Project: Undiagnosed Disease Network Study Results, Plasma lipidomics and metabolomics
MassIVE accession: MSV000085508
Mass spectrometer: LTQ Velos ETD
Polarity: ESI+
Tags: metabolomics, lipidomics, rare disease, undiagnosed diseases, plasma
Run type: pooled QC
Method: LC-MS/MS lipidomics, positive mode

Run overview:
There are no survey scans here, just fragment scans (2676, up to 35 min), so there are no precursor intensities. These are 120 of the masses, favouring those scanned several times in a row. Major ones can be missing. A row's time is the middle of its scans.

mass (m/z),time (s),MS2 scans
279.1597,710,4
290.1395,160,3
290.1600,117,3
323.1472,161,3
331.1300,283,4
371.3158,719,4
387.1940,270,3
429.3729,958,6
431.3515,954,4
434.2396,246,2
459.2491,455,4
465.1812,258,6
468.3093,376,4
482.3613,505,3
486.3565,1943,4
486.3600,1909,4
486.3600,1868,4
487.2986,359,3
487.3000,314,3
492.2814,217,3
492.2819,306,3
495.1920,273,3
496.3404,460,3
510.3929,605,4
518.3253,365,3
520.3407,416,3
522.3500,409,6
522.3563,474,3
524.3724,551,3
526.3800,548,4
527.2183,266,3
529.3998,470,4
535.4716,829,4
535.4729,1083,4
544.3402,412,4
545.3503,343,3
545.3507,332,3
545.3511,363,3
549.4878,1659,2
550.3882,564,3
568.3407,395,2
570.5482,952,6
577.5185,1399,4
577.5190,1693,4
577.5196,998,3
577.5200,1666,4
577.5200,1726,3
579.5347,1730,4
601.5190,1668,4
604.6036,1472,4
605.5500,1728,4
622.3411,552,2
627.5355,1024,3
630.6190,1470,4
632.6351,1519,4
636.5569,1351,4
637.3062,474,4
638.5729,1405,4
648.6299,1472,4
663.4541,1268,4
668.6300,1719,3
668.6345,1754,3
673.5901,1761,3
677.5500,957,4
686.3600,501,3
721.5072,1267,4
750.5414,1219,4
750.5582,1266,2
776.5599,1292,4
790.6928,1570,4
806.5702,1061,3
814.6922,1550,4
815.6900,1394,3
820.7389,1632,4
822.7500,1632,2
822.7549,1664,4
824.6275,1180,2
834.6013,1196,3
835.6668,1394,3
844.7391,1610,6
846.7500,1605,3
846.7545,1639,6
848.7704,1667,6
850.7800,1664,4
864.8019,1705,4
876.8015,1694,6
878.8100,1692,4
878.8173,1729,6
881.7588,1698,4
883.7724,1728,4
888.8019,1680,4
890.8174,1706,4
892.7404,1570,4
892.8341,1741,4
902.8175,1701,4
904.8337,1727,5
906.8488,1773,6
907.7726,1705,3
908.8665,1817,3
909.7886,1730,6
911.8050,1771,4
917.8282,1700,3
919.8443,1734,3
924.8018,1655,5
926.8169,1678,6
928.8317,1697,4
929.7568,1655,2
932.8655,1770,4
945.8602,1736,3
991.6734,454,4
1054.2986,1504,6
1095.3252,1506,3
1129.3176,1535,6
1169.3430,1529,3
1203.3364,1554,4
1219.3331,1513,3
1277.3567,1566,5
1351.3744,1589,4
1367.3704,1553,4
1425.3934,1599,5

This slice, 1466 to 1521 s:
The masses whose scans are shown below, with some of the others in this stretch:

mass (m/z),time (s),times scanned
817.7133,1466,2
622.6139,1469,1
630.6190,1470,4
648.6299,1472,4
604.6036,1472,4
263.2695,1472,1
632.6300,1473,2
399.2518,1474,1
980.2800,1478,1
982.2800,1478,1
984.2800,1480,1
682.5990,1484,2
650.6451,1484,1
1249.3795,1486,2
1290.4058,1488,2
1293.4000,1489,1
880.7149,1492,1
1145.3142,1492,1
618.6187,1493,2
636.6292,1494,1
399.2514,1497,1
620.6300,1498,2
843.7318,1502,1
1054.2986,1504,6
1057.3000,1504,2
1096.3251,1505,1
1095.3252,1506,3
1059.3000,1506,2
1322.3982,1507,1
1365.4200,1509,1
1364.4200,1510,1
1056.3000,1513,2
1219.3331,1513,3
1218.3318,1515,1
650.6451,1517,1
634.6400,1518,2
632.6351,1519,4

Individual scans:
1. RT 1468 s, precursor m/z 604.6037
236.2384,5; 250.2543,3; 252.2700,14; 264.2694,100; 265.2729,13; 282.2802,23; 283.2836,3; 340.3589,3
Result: ceramide; Cer 18:1;O2/22:0; C40H79NO3; [M+H-H2O]+.
Peak assignments:
236.2384 = C16H30N+
252.2700 = C17H34N+
264.2694 = C18H34N+
282.2802 = C18H36NO+

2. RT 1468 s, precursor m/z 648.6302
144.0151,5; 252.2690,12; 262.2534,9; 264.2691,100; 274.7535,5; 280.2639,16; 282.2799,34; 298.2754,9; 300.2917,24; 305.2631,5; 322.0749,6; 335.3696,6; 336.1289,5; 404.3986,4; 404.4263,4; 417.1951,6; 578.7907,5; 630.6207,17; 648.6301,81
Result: Cer 18:1;O2/24:1, C42H81NO3, [M+H]+; ceramide by its class-specific fragments.
Peak assignments:
252.2690 = C17H34N+
262.2534 = C18H32N+
264.2691 = C18H34N+
280.2639 = C18H34NO+
282.2799 = C18H36NO+
298.2754 = C18H36NO2+
300.2917 = C18H38NO2+
404.4263 = C28H54N+
630.6207 = C42H80NO2+
648.6301 = C42H82NO3+ (precursor)

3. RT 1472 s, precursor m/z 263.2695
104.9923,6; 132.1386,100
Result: Ion formula probably C14H35N2O2+.
Peak assignments:
132.1386 = C7H18NO+

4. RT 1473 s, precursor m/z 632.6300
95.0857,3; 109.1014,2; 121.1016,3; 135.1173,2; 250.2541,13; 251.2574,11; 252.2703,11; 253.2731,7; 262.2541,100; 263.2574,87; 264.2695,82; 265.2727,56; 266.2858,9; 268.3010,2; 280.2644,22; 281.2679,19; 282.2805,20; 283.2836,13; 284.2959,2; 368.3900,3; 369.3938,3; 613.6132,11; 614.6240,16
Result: Likely inorganic or metal-containing ion. This scan alone may not settle the call.

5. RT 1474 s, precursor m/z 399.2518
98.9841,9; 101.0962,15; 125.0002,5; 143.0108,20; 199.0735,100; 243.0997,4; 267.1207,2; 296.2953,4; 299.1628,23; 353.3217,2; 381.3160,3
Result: Level 3: C18H39O7P | [M+H]+ | Tri(butoxyethyl)phosphate or isomer | CCCCOCCOP(=O)(OCCOCCCC)OCCOCCCC. Belongs to Organic acids and derivatives / Organic phosphoric acids and derivatives.
Peak assignments:
98.9841 = H4O4P+
101.0962 = C6H13O+
125.0002 = C2H6O4P+
143.0108 = C2H8O5P+
199.0735 = C6H16O5P+
243.0997 = C8H20O6P+
299.1628 = C12H28O6P+

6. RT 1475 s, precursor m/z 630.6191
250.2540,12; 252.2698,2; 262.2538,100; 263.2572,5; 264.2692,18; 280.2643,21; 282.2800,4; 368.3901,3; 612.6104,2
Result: Comes out with scan 2, and together they fit one molecule, C42H81NO3, as [M+H]+ there and [M+H-H2O]+ here. That would make the ion C42H80NO2+.
Peak assignments:
250.2540 = C17H32N+
262.2538 = C18H32N+
264.2692 = C18H34N+
280.2643 = C18H34NO+

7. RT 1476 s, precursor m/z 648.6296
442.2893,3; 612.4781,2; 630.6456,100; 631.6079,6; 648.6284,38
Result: Ion formula probably C42H82NO3+. This scan alone may not settle the call. Some main peaks are unassigned, so the spectrum may be mixed.

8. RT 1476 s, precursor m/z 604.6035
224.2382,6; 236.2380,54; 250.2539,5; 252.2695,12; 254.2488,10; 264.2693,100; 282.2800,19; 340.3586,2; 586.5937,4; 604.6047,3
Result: Cer 40:1;O2, C40H79NO3, [M+H-H2O]+; ceramide by its class-specific fragments.
Peak assignments:
224.2382 = C15H30N+
236.2380 = C16H30N+
250.2539 = C17H32N+
252.2695 = C17H34N+
254.2488 = C16H32NO+
264.2693 = C18H34N+
282.2800 = C18H36NO+
604.6047 = C40H78NO2+ (precursor)

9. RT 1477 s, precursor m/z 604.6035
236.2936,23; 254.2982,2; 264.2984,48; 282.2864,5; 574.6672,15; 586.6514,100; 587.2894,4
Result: The ion is C40H78NO2+. This scan alone may not settle the call. Some main peaks are unassigned, so the spectrum may be mixed.

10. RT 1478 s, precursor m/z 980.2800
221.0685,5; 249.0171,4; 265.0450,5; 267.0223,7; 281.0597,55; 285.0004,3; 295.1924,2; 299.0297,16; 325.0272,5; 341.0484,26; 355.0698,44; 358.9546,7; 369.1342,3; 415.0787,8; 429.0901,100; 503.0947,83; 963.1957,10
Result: Likely siloxane background ion. This scan alone may not settle the call.

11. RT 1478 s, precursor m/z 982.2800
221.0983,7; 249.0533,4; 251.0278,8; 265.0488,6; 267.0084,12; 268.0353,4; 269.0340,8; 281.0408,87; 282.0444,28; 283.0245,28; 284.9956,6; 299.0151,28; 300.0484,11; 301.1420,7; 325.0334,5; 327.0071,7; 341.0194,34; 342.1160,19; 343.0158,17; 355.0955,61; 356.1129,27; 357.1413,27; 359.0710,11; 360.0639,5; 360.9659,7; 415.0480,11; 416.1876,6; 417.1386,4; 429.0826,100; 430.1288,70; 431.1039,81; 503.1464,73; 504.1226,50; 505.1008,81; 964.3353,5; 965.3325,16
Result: Ion formula probably C43H52NO25+. This scan alone may not settle the call.
Peak assignments:
265.0488 = C16H9O4+
300.0484 = C12H12O9+•
325.0334 = C17H9O7+
343.0158 = C9H11O14+
355.0955 = C23H15O4+
356.1129 = C19H18NO6+
357.1413 = C13H25O11+
416.1876 = C26H26NO4+
417.1386 = C18H25O11+
429.0826 = C21H17O10+
430.1288 = C25H20NO6+
431.1039 = C14H23O15+

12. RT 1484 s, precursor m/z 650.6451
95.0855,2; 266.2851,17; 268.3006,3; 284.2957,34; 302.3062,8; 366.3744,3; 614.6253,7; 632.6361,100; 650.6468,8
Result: Tentatively the lipid Cer 42:1;O2 (C42H83NO3, [M+H]+).
Peak assignments:
266.2851 = C18H36N+
284.2957 = C18H38NO+
302.3062 = C18H40NO2+
614.6253 = C42H80NO+
632.6361 = C42H82NO2+
650.6468 = C42H84NO3+ (precursor)

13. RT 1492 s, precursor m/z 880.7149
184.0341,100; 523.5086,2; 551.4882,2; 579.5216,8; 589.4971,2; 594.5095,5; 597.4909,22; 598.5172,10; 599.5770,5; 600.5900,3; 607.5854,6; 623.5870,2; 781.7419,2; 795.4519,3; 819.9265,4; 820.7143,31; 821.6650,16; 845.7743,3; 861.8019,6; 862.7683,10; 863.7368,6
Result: The ion is C52H99NO7P+. This scan alone may not settle the call.

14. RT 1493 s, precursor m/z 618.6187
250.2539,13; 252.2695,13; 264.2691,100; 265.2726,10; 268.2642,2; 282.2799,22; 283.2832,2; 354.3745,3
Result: [M+H-H2O]+ of Cer 18:1;O2/23:0, C41H81NO3 (rule-based lipid annotation).
Peak assignments:
250.2539 = C17H32N+
252.2695 = C17H34N+
264.2691 = C18H34N+
282.2799 = C18H36NO+

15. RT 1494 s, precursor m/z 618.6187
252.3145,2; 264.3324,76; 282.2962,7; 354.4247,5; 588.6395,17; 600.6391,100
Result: Ion formula probably C41H80NO2+. This scan alone may not settle the call. Some main peaks are unassigned, so the spectrum may be mixed.

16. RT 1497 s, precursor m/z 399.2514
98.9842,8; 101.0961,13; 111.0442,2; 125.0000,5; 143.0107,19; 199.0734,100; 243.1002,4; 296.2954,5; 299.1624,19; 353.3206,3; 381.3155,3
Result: Level 3: C18H39O7P | [M+H]+ | Tri(butoxyethyl)phosphate or isomer | CCCCOCCOP(=O)(OCCOCCCC)OCCOCCCC. Belongs to Organic acids and derivatives / Organic phosphoric acids and derivatives.
Peak assignments:
98.9842 = H4O4P+
101.0961 = C6H13O+
125.0000 = C2H6O4P+
143.0107 = C2H8O5P+
199.0734 = C6H16O5P+
243.1002 = C8H20O6P+
299.1624 = C12H28O6P+

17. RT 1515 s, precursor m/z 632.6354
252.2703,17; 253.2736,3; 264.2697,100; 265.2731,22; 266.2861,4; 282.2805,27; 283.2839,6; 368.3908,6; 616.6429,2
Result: Lipid: Cer 18:1;O2/24:0 (C42H83NO3, [M+H-H2O]+). Double-bond positions are not determined.
Peak assignments:
252.2703 = C17H34N+
264.2697 = C18H34N+
282.2805 = C18H36NO+
368.3908 = C24H50NO+

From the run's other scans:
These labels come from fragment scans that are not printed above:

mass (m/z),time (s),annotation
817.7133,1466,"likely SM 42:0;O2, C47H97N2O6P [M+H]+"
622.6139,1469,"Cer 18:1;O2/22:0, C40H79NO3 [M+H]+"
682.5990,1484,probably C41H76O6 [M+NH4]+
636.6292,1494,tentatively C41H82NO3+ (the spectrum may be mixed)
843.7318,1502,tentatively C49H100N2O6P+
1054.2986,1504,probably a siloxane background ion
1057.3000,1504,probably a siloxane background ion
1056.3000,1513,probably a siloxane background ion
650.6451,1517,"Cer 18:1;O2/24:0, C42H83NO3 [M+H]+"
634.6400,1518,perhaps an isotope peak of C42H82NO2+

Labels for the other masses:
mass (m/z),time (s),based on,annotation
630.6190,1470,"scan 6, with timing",probably [M+H-H2O]+ of the molecule that gives 648.6299 (Cer 18:1;O2/24:1)
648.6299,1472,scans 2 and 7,"Cer 18:1;O2/24:1, C42H81NO3 [M+H]+"
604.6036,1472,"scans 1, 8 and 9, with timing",probably [M+H-H2O]+ of the molecule that gives 622.6139 (Cer 18:1;O2/22:0)
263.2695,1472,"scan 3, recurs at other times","tentatively C14H35N2O2+ (perhaps background, or a peak's tail)"
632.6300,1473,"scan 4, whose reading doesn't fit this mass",not assigned
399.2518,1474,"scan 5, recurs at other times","tentatively Tri(butoxyethyl)phosphate or an isomer, C18H39O7P [M+H]+, usually a lab contaminant (perhaps background, or a peak's tail)"
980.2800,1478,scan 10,probably a siloxane background ion
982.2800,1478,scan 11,tentatively C43H52NO25+
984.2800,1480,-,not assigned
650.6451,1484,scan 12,"tentatively Cer 42:1;O2, C42H83NO3 [M+H]+"
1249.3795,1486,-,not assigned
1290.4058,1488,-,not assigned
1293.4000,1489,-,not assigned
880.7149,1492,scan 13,probably C52H99NO7P+
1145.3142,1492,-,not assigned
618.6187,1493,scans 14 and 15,"Cer 18:1;O2/23:0, C41H81NO3 [M+H-H2O]+"
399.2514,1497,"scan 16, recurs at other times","tentatively Tri(butoxyethyl)phosphate or an isomer, C18H39O7P [M+H]+, usually a lab contaminant (perhaps background, or a peak's tail)"
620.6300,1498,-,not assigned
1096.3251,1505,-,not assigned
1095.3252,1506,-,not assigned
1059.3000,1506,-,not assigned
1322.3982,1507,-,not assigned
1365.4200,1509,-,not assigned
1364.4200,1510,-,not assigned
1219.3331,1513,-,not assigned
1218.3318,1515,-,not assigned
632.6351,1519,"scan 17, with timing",probably [M+H-H2O]+ of the molecule that gives 650.6451 (Cer 18:1;O2/24:0)

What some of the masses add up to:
- At 1469 s, 2 masses probably come from one molecule, Cer 18:1;O2/22:0 (C40H79NO3): 622.6139 [M+H]+ and 604.6036 [M+H-H2O]+.
- At 1472 s, 2 masses probably come from one molecule, Cer 18:1;O2/24:1 (C42H81NO3): 648.6299 [M+H]+ and 630.6190 [M+H-H2O]+.
- At 1517 s, 2 masses probably come from one molecule, Cer 18:1;O2/24:0 (C42H83NO3): 650.6451 [M+H]+ and 632.6351 [M+H-H2O]+.